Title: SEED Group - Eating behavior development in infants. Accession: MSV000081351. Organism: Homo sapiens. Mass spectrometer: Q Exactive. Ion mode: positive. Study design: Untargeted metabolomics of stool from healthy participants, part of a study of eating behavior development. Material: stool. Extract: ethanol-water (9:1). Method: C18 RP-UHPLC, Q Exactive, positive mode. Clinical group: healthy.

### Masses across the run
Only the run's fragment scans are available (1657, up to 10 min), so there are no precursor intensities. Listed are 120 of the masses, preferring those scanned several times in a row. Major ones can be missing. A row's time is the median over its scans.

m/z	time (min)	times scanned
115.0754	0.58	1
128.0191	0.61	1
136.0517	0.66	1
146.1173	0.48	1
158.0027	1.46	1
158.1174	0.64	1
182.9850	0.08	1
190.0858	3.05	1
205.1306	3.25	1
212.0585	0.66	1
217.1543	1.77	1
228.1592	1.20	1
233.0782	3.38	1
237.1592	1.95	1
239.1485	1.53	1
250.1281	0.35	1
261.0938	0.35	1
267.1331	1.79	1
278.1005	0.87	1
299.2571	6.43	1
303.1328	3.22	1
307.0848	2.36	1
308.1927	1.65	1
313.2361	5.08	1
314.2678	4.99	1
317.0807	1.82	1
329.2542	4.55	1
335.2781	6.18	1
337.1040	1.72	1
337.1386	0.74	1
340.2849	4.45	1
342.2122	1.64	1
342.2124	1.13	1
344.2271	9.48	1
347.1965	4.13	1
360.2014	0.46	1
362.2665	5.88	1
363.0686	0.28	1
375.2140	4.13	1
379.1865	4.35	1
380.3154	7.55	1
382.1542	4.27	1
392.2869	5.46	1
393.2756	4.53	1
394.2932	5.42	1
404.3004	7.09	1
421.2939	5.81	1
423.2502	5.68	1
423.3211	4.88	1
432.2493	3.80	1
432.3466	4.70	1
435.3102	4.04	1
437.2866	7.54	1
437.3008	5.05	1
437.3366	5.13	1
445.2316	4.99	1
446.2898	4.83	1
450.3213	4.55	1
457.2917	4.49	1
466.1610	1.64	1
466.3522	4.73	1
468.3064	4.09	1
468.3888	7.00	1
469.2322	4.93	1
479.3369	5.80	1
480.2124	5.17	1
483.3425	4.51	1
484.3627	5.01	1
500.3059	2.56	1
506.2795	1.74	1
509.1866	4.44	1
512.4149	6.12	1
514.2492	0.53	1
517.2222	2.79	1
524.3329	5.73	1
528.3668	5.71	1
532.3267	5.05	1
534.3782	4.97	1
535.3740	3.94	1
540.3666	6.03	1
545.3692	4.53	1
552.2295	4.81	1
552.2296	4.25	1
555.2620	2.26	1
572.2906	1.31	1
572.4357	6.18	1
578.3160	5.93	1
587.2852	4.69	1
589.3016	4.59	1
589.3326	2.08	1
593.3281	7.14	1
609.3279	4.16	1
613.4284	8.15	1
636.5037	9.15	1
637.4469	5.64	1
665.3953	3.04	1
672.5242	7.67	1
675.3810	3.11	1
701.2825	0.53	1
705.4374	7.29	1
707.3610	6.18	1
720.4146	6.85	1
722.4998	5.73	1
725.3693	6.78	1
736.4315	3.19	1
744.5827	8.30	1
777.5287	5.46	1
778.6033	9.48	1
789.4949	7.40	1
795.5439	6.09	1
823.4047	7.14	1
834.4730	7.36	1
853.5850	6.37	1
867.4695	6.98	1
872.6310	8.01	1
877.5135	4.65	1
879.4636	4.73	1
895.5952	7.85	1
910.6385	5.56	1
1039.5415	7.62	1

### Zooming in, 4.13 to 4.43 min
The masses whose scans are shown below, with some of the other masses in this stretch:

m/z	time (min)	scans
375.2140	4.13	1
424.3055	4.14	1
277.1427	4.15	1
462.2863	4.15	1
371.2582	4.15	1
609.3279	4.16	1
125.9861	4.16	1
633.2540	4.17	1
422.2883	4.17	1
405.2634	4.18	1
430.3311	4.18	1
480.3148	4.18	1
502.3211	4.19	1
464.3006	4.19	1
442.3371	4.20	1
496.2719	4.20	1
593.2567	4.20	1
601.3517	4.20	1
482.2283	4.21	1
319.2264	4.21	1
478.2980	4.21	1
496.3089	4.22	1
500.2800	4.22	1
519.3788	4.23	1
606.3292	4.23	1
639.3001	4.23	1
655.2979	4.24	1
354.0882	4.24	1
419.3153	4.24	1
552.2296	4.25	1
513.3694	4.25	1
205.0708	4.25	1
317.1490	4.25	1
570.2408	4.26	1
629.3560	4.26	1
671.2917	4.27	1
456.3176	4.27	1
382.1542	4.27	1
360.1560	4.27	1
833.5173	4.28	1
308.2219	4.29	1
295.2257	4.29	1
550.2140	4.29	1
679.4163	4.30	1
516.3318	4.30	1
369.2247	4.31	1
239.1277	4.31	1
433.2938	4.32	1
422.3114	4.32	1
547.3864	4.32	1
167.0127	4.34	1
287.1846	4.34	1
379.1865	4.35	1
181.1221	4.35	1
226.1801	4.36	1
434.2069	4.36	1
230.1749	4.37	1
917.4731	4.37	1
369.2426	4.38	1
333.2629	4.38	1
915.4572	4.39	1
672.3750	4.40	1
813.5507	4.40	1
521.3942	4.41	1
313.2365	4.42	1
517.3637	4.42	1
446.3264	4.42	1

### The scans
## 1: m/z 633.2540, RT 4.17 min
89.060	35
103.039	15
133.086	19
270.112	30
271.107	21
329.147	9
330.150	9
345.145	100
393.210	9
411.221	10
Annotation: Small ions: 133.086 C6H13O3+, 103.039 C4H7O3+, 89.060 C4H9O2+. Often a marker: 133.086 (polyethylene glycol unit), 89.060 (polyethylene glycol unit); isomers are possible. No confident formula. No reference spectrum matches.

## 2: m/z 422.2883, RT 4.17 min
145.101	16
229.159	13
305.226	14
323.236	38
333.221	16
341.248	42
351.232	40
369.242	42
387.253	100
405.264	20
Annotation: Tentatively 3a-7,12-diketo-cholanic-acid, CC(CCC(=O)O)C1CCC2C3C(=O)CC4CC(O)CCC4(C)C3CC(=O)C12C or a related isomer (C24H36O5, [M+NH4]+).
Candidates for C24H36O5 [M+NH4]+, with the chance of each: 34% 3a-7,12-diketo-cholanic-acid, CC(CCC(=O)O)C1CCC2C3C(=O)CC4CC(O)CCC4(C)C3CC(=O)C12C; 5% 3alpha-Hydroxy-1,7-dioxo-5beta-cholan-24-oic Acid, CC(CCC(=O)O)C1CCC2C3C(=O)CC4CC(O)CC(=O)C4(C)C3CCC12C; 3% CC(CCC(=O)O)C1CCC2C3CC(=O)C4CC(=O)CCC4(C)C3CC(O)C12C; 58% something else
Annotated peaks: 405.264: C24H37O5+ loss of NH3; 387.253: C24H35O4+ loss of H2O + NH3; 369.242: C24H33O3+ loss of 2 H2O + NH3; 351.232: C24H31O2+; 341.248: C23H33O2+; 333.221: C24H29O+; 323.236: C23H31O+; 305.226: C23H29+; 229.159: C16H21O+ loss of C8H19NO4; 145.101: C11H13+

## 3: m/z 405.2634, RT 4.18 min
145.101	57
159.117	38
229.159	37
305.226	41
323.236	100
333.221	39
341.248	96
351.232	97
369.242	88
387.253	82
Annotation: Comes out with scan 2, and together they fit one molecule, C24H36O5, as [M+NH4]+ there and [M+H]+ here. [M+H]+ of C24H36O5. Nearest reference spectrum 3a-7,12-diketo-cholanic-acid, CC(CCC(=O)O)C1CCC2C3C(=O)CC4CC(O)CCC4(C)C3CC(=O)C12C; the fit is partial, so an isomer is as likely.
Annotated peaks: 387.253: C24H35O4+ loss of H2O; 369.242: C24H33O3+ loss of 2 H2O; 351.232: C24H31O2+ loss of 3 H2O; 341.248: C23H33O2+ loss of CH2O2 + H2O; 333.221: C24H29O+; 323.236: C23H31O+; 305.226: C23H29+; 229.159: C16H21O+ loss of C8H16O4; 159.117: C12H15+; 145.101: C11H13+

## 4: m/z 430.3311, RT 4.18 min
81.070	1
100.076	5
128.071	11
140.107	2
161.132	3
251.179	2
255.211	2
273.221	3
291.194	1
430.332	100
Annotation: C27H44NO3+; most likely C27H43NO3 as [M+H]+. No structure assigned.
Annotated peaks: 430.332: C27H44NO3+ (precursor); 291.194: C18H27O3+ loss of C9H17N; 273.221: C19H29O+ loss of C8H15NO2; 255.211: C19H27+ loss of C8H17NO3; 161.132: C12H17+; 140.107: C8H14NO+; 128.071: C6H10NO2+; 100.076: C5H10NO+; 81.070: C6H9+

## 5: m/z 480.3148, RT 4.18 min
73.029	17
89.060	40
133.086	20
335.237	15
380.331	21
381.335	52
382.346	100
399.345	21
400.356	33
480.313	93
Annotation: Best ion formula, uncertain: C27H46NO4S+.
Annotated peaks: 480.313: C27H46NO4S+ (precursor); 400.356: C27H46NO+ loss of SO3; 382.346: C27H44N+ loss of H2O4S; 381.335: C24H45O3+ loss of C3HNOS; 380.331: C27H42N+; 335.237: C24H31O+; 73.029: C3H5O2+

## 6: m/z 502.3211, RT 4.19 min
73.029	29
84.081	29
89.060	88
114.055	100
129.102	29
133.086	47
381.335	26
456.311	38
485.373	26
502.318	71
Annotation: Small ions: 133.086 C6H13O3+, 129.102 C6H13N2O+, 114.055 C5H8NO2+, 89.060 C4H9O2+, 84.081 C5H10N+, 73.029 C3H5O2+. Often a marker: 133.086 (polyethylene glycol unit), 89.060 (polyethylene glycol unit), 84.081 (lysine or pipecolate immonium); isomers are possible. No confident formula. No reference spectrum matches.

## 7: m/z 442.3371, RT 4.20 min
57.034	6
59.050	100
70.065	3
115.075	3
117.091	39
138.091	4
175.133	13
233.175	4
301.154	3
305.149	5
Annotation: [M+NH4]+ of C21H44O8, probably PPG (7), CC(O)COC(C)COC(C)COC(C)COC(C)COC(C)COC(C)CO.
Candidates for C21H44O8 [M+NH4]+, with the chance of each: 86% PPG (7), CC(O)COC(C)COC(C)COC(C)COC(C)COC(C)COC(C)CO; 3% CC(O)COCC(C)OCC(C)OCC(C)OCC(C)OCC(C)OCC(C)O; 11% something else
Annotated peaks: 175.133: C9H19O3+; 117.091: C6H13O2+; 59.050: C3H7O+; 57.034: C3H5O+

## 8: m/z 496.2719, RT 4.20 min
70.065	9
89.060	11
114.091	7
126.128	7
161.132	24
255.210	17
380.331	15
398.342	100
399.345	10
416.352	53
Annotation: Small ions: 161.132 C12H17+, 126.128 C8H16N+, 114.091 C6H12NO+, 89.060 C4H9O2+, 70.065 C4H8N+. No confident formula. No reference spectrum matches.

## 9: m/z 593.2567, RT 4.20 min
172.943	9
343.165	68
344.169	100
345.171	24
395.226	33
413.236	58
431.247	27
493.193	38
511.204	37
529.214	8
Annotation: No confident formula. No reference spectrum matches.

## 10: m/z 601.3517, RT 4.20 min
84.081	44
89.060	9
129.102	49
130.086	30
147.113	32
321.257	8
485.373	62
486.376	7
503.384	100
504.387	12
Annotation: C30H53N2O8S+; most likely C30H52N2O8S as [M+H]+. No structure assigned. Likely class: Steroids and steroid derivatives.
Annotated peaks: 503.384: C30H51N2O4+ loss of H2O4S; 147.113: C6H15N2O2+; 130.086: C6H12NO2+; 129.102: C6H13N2O+; 84.081: C5H10N+

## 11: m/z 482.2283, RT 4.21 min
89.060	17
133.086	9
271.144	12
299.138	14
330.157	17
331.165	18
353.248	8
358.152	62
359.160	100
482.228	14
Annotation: C26H32N3O6+; most likely C26H31N3O6 as [M+H]+. No structure assigned. Likely class: Tetrapyrroles and derivatives.
Annotated peaks: 482.228: C26H32N3O6+ (precursor); 359.160: C19H23N2O5+ loss of C7H9NO; 358.152: C19H22N2O5+•; 331.165: C18H23N2O4+ loss of C8H9NO2; 330.157: C18H22N2O4+•; 299.138: C17H19N2O3+ loss of C9H13NO3; 271.144: C16H19N2O2+

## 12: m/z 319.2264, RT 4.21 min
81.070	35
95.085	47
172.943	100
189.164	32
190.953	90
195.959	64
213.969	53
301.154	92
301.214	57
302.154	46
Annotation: The ion is C20H31O3+.

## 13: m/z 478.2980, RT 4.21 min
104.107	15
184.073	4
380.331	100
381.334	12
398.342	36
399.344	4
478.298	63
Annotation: The ion is C21H45NNaO9+. Another ion of the same compound would help confirm this. Much of the strong signal is not assigned to this ion.

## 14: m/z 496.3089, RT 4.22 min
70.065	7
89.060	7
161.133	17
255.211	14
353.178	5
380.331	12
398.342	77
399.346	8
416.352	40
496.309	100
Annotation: C27H46NO5S+; most likely C27H45NO5S as [M+H]+. No structure assigned.
Candidates for C27H45NO5S [M+H]+, with the chance of each: 19% CC1CCC2(NC1)OC1CC3C4CCC5CC(OS(=O)(=O)O)CCC5(C)C4CCC3(C)C1C2C (in silico); 81% something else
Annotated peaks: 496.309: C27H46NO5S+ (precursor); 416.352: C27H46NO2+ loss of SO3; 398.342: C27H44NO+ loss of H2O4S; 353.178: C19H29O4S+ loss of C8H17NO; 255.211: C19H27+; 161.133: C12H17+; 70.065: C4H8N+

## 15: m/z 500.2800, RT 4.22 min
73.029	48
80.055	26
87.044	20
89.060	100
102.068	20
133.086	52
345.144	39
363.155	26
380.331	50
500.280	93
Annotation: C27H43NNaO4S+; most likely C27H43NO4S as [M+Na]+. No structure assigned. Another ion of the same compound would help confirm this.
Annotated peaks: 500.280: C27H43NNaO4S+ (precursor); 87.044: C4H7O2+; 73.029: C3H5O2+

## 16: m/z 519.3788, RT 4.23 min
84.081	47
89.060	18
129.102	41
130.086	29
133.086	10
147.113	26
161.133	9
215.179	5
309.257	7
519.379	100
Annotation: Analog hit: Lys-CDCA | CC(CCC(=O)NC(CCCCN)C(=O)O)C1CCC2C3C(O)CC4CC(O)CCC4(C)C3CCC12C | [M+H-H2O]+ | delta +15.9949 | +O. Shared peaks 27, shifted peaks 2. That gives C30H51N2O5+. The formula is firmer than the structure.
Annotated peaks: 519.379: C30H51N2O5+ (precursor); 215.179: C16H23+; 161.133: C12H17+; 147.113: C6H15N2O2+; 130.086: C6H12NO2+; 129.102: C6H13N2O+; 84.081: C5H10N+

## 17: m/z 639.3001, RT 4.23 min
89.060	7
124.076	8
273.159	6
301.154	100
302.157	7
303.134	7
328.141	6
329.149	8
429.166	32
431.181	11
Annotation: Small ions: 124.076 C7H10NO+, 89.060 C4H9O2+. No confident formula. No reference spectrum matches.

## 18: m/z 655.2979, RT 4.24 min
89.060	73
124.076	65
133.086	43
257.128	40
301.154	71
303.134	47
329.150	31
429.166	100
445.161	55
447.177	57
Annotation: Small ions: 133.086 C6H13O3+, 124.076 C7H10NO+, 89.060 C4H9O2+. Often a marker: 133.086 (polyethylene glycol unit), 89.060 (polyethylene glycol unit); isomers are possible. No confident formula. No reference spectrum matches.

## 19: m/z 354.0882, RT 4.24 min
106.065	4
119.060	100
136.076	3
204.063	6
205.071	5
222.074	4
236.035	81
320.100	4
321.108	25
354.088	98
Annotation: [M+H]+ of C16H14F3N3OS, probably Cc1c(OCC(F)(F)F)ccnc1CSc1nc2ccccc2[nH]1. Likely class: Benzimidazoles.
Candidates for C16H14F3N3OS [M+H]+, with the chance of each: 82% Cc1c(OCC(F)(F)F)ccnc1CSc1nc2ccccc2[nH]1; 18% something else
Annotated peaks: 354.088: C16H15F3N3OS+ (precursor); 321.108: C16H14F3N3O+•; 320.100: C16H13F3N3O+ loss of H2S; 204.063: C9H9F3NO+ loss of C7H6N2S; 119.060: C7H7N2+; 106.065: C7H8N+

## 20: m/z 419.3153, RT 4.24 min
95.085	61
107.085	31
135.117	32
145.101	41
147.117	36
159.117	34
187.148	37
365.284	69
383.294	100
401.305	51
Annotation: Level 3: related to the [M+H-H2O]+ ion of 3a,4b,7a-trihydroxy-5b-cholanoic acid, CC(CCC(=O)O)C1CCC2C3C(O)CC4C(O)C(O)CCC4(C)C3CCC12C, with +C2H4 (+28.0313 Da). 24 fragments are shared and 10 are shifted. Ion formula C26H43O4+. The formula is firmer than the structure.
Annotated peaks: 401.305: C26H41O3+ loss of H2O; 383.294: C26H39O2+ loss of 2 H2O; 365.284: C26H37O+ loss of 3 H2O; 187.148: C14H19+; 159.117: C12H15+; 147.117: C11H15+; 145.101: C11H13+; 135.117: C10H15+; 107.085: C8H11+; 95.085: C7H11+

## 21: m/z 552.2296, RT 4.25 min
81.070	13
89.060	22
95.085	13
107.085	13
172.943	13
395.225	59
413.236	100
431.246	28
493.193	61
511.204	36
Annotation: Small ions: 107.085 C8H11+, 95.085 C7H11+, 89.060 C4H9O2+, 81.070 C6H9+. Often a marker: 89.060 (polyethylene glycol unit); isomers are possible. No confident formula. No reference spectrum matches.

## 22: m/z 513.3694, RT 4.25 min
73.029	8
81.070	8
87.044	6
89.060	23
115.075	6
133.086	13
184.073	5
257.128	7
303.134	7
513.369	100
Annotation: Small ions: 133.086 C6H13O3+, 115.075 C6H11O2+, 89.060 C4H9O2+, 87.044 C4H7O2+, 81.070 C6H9+, 73.029 C3H5O2+. Often a marker: 133.086 (polyethylene glycol unit), 89.060 (polyethylene glycol unit); isomers are possible. No confident formula. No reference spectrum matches.

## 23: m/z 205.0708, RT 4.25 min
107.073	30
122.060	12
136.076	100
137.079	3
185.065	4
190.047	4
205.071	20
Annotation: Small ions: 136.076 C8H10NO+, 122.060 C7H8NO+. Often a marker: 136.076 (tyrosine immonium); isomers are possible. No confident formula. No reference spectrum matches.

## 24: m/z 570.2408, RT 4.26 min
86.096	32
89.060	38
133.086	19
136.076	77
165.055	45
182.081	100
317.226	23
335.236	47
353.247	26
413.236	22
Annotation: Small ions: 136.076 C8H10NO+, 133.086 C6H13O3+, 89.060 C4H9O2+, 86.096 C5H12N+. Often a marker: 136.076 (tyrosine immonium), 133.086 (polyethylene glycol unit), 89.060 (polyethylene glycol unit); isomers are possible. No confident formula. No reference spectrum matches.

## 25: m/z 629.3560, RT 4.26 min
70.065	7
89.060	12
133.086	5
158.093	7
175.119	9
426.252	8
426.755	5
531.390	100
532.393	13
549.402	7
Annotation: C30H53N4O8S+; most likely C30H52N4O8S as [M+H]+. No structure assigned.
Annotated peaks: 549.402: C30H53N4O5+ loss of SO3; 531.390: C30H51N4O4+ loss of H2O4S; 426.252: C19H40NO7S+; 175.119: C6H15N4O2+; 158.093: C6H12N3O2+; 70.065: C4H8N+

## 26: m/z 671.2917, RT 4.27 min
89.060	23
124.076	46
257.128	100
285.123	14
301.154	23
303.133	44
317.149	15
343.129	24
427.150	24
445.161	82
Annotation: Small ions: 89.060 C4H9O2+. Often a marker: 89.060 (polyethylene glycol unit); isomers are possible. No confident formula. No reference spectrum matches.

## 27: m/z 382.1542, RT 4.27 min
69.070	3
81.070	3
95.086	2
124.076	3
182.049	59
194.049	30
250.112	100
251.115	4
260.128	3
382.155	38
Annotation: [M+H]+ of C16H23N5O4S, probably CSc1nc(NCC=C(C)C)c2ncn(C3OC(CO)C(O)C3O)c2n1. Likely class: Purine nucleosides.
Candidates for C16H23N5O4S [M+H]+, with the chance of each: 74% CSc1nc(NCC=C(C)C)c2ncn(C3OC(CO)C(O)C3O)c2n1; 26% something else
Annotated peaks: 382.155: C16H24N5O4S+ (precursor); 250.112: C11H16N5S+ loss of C5H8O4; 194.049: C7H8N5S+ loss of C9H16O4; 182.049: C6H8N5S+

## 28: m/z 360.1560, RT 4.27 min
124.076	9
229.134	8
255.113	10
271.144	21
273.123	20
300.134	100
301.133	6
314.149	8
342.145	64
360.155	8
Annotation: Precursor loses H2O to 342.145. Small ions: 124.076 C7H10NO+. Tentative formulas, best first: C18H22N3O5+ 0.47. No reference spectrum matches.

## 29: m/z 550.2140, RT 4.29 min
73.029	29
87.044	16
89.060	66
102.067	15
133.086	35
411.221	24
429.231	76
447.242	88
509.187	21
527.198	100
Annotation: Best ion formula, uncertain: C27H33N3NaO8+. Another ion of the same compound would help confirm this.

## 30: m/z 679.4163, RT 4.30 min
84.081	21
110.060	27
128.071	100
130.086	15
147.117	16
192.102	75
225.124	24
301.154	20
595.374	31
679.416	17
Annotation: Best ion formula, uncertain: C36H59N2O10+.
Annotated peaks: 679.416: C36H59N2O10+ (precursor); 595.374: C35H51N2O6+; 301.154: C17H21N2O3+; 225.124: C11H17N2O3+; 192.102: C11H14NO2+; 147.117: C11H15+; 130.086: C6H12NO2+; 128.071: C6H10NO2+; 110.060: C6H8NO+; 84.081: C5H10N+

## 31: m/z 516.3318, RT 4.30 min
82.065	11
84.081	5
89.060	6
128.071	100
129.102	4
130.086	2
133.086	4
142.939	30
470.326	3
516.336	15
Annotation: Tentative formulas, best first: C30H46NO6+ 0.67. Assuming C30H46NO6+: fragment formulas: 128.071 C6H10NO2+, 84.081 C5H10N+, 82.065 C5H8N+. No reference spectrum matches.

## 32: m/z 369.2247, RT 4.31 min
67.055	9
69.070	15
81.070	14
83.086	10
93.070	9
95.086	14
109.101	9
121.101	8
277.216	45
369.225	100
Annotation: C18H34NaO6+; most likely C18H34O6 as [M+Na]+. No structure assigned.
Annotated peaks: 369.225: C18H34NaO6+ (precursor); 277.216: C18H29O2+; 109.101: C8H13+; 95.086: C7H11+; 93.070: C7H9+; 83.086: C6H11+; 81.070: C6H9+; 69.070: C5H9+; 67.055: C5H7+

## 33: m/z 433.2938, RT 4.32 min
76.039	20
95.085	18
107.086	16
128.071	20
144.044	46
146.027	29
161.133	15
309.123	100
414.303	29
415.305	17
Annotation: Best ion formula, uncertain: C26H41O5+.

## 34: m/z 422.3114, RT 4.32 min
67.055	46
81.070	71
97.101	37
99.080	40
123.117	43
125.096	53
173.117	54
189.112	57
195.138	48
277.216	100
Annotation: Likely the lipid MG 18:1;O3 (C21H40O7, [M+NH4]+).
Annotated peaks: 277.216: C18H29O2+; 195.138: C12H19O2+; 189.112: C9H17O4+; 173.117: C9H17O3+; 125.096: C8H13O+; 123.117: C9H15+; 99.080: C6H11O+; 97.101: C7H13+; 81.070: C6H9+; 67.055: C5H7+

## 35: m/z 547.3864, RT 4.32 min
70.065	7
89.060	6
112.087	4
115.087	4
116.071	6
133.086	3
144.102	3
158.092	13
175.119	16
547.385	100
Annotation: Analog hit: a known compound | CC(CCC(=O)NC(CCCN=C(N)N)C(=O)O)C1CCC2C3CCC4CC(O)CCC4(C)C3CCC12C | [M+H]+ | delta +13.9793 | +O -H2. 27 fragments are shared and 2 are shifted. That gives C30H50N4O5 ([M+H]+). The formula is firmer than the structure.
Annotated peaks: 547.385: C30H51N4O5+ (precursor); 175.119: C6H15N4O2+; 158.092: C6H12N3O2+; 116.071: C5H10NO2+; 115.087: C5H11N2O+; 112.087: C5H10N3+; 70.065: C4H8N+

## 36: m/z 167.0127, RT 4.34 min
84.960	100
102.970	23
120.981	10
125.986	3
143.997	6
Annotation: Likely inorganic or metal-containing ion.

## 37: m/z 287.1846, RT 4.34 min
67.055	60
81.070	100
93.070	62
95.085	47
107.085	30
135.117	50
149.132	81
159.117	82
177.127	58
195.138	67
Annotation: The ion is C15H27O5+.
Annotated peaks: 195.138: C12H19O2+ loss of C3H8O3; 177.127: C12H17O+; 159.117: C12H15+; 149.132: C11H17+ loss of C4H10O5; 135.117: C10H15+ loss of C5H12O5; 107.085: C8H11+ loss of C7H16O5; 95.085: C7H11+ loss of C8H16O5; 93.070: C7H9+ loss of C8H18O5; 81.070: C6H9+; 67.055: C5H7+

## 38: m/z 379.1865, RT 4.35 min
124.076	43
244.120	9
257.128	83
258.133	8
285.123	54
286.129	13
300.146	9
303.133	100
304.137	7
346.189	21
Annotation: The ion is C22H28NaO4+. Another ion of the same compound would help confirm this.

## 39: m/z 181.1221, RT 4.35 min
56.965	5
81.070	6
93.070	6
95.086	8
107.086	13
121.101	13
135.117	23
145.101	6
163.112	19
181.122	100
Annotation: Tentatively Dihydroactinidiolide, CC1(C)CCCC2(C)OC(=O)C=C12 or a related isomer (C11H16O2, [M+H]+).
Candidates for C11H16O2 [M+H]+, with the chance of each: 48% Dihydroactinidiolide, CC1(C)CCCC2(C)OC(=O)C=C12; 52% something else
Annotated peaks: 181.122: C11H17O2+ (precursor); 163.112: C11H15O+ loss of H2O; 145.101: C11H13+ loss of 2 H2O; 135.117: C10H15+ loss of CH2O2; 107.086: C8H11+ loss of C3H6O2; 95.086: C7H11+ loss of C4H6O2; 93.070: C7H9+ loss of C4H8O2; 81.070: C6H9+ loss of C5H8O2

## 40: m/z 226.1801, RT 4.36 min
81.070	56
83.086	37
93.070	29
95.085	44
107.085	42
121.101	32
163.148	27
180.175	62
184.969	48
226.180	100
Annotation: The ion is C13H24NO2+. This scan alone may not settle the call.
Annotated peaks: 226.180: C13H24NO2+ (precursor); 180.175: C12H22N+ loss of CH2O2; 163.148: C12H19+ loss of CH5NO2; 107.085: C8H11+ loss of C5H13NO2; 95.085: C7H11+ loss of C6H13NO2; 93.070: C7H9+ loss of C6H15NO2; 83.086: C6H11+ loss of C7H13NO2; 81.070: C6H9+ loss of C7H15NO2

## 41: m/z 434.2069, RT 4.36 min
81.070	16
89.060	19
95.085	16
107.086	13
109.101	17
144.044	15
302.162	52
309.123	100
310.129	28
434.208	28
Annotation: C25H28N3O4+; most likely C25H27N3O4 as [M+H]+. No structure assigned. This scan alone may not settle the call.
Annotated peaks: 434.208: C25H28N3O4+ (precursor); 309.123: C18H17N2O3+ loss of C7H11NO; 302.162: C17H22N2O3+•; 144.044: C9H6NO+; 109.101: C8H13+; 107.086: C8H11+; 95.085: C7H11+; 81.070: C6H9+

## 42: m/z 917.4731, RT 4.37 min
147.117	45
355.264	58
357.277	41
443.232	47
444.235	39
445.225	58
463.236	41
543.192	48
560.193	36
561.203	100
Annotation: Best ion formula, uncertain: C45H73O19+.
Annotated peaks: 561.203: C21H37O17+; 560.193: C21H36O17+•; 543.192: C21H35O16+; 463.236: C18H39O13+; 444.235: C22H36O9+•; 357.277: C24H37O2+; 355.264: C24H35O2+; 147.117: C11H15+

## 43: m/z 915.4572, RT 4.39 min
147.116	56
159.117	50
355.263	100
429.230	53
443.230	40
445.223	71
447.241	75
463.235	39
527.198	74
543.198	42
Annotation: Best ion formula, uncertain: C45H71O19+.
Annotated peaks: 527.198: C21H35O15+; 463.235: C25H35O8+; 445.223: C25H33O7+; 355.263: C24H35O2+; 159.117: C12H15+; 147.116: C11H15+

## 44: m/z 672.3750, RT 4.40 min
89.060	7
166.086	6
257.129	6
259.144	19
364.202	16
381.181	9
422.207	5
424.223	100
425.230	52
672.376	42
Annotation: Best ion formula, uncertain: C38H50N5O6+.
Annotated peaks: 672.376: C38H50N5O6+ (precursor); 424.223: C24H30N3O4+; 422.207: C24H28N3O4+; 381.181: C22H25N2O4+; 364.202: C22H26N3O2+; 259.144: C15H19N2O2+; 257.129: C15H17N2O2+; 166.086: C9H12NO2+

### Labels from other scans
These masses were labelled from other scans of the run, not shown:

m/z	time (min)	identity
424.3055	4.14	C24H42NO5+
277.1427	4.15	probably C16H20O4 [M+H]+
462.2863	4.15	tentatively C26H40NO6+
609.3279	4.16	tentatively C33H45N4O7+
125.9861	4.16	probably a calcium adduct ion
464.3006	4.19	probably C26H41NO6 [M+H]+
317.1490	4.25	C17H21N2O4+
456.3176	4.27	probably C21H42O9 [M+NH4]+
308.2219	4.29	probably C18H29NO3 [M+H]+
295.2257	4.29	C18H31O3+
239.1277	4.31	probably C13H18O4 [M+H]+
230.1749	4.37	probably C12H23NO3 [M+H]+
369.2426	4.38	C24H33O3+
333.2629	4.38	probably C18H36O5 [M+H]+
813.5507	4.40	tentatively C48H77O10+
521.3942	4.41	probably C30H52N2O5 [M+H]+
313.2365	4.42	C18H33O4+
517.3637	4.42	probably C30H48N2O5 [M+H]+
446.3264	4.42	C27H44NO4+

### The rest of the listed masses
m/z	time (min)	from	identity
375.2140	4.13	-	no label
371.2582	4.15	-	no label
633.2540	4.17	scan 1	no label
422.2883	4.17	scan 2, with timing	probably [M+NH4]+ of the molecule that gives 405.2634 (tentatively 3a-7,12-diketo-cholanic-acid or an isomer)
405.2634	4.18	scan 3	tentatively 3a-7,12-diketo-cholanic-acid or an isomer, C24H36O5 [M+H]+
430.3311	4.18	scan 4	probably C27H43NO3 [M+H]+
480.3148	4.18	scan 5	tentatively C27H46NO4S+
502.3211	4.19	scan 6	no label
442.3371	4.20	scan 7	likely PPG (7), C21H44O8 [M+NH4]+, usually a lab contaminant
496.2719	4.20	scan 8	no label
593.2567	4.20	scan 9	no label
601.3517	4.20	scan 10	probably C30H52N2O8S [M+H]+
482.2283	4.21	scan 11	probably C26H31N3O6 [M+H]+
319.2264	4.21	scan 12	probably C20H31O3+
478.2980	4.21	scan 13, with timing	probably C21H45NNaO9+ (the spectrum may be mixed), though it may just be [M+H]+ of the molecule that gives 500.2800 (C27H43NO4S)
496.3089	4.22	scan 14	probably C27H45NO5S [M+H]+
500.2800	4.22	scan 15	probably C27H43NO4S [M+Na]+
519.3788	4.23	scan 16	C30H51N2O5+
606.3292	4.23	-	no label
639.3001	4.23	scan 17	no label
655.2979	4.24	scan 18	no label
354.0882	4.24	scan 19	likely Cc1c(OCC(F)(F)F)ccnc1CSc1nc2ccccc2[nH]1, C16H14F3N3OS [M+H]+
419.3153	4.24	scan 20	C26H43O4+
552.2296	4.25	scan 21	no label
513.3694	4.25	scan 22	no label
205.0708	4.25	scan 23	no label
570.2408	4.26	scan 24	no label
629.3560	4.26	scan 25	probably C30H52N4O8S [M+H]+
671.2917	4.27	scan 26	no label
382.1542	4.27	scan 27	likely CSc1nc(NCC=C(C)C)c2ncn(C3OC(CO)C(O)C3O)c2n1, C16H23N5O4S [M+H]+
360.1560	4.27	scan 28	no label
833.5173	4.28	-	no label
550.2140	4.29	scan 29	tentatively C27H33N3NaO8+
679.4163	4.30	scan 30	tentatively C36H59N2O10+
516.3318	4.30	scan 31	no label
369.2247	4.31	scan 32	probably C18H34O6 [M+Na]+
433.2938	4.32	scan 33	tentatively C26H41O5+
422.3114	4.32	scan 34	likely MG 18:1;O3, C21H40O7 [M+NH4]+
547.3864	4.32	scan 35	probably C30H50N4O5 [M+H]+
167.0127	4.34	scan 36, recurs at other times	probably an inorganic or metal-containing ion (perhaps background, or a peak's tail)
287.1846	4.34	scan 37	C15H27O5+
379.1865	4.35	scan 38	probably C22H28NaO4+
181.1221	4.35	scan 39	tentatively Dihydroactinidiolide or an isomer, C11H16O2 [M+H]+
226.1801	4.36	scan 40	probably C13H24NO2+
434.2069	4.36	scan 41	probably C25H27N3O4 [M+H]+
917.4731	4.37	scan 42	tentatively C45H73O19+
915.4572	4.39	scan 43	tentatively C45H71O19+
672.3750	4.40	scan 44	tentatively C38H50N5O6+

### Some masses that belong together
- At 4.18 min, 2 masses probably come from one molecule, tentatively 3a-7,12-diketo-cholanic-acid or an isomer (C24H36O5): 405.2634 [M+H]+ and 422.2883 [M+NH4]+.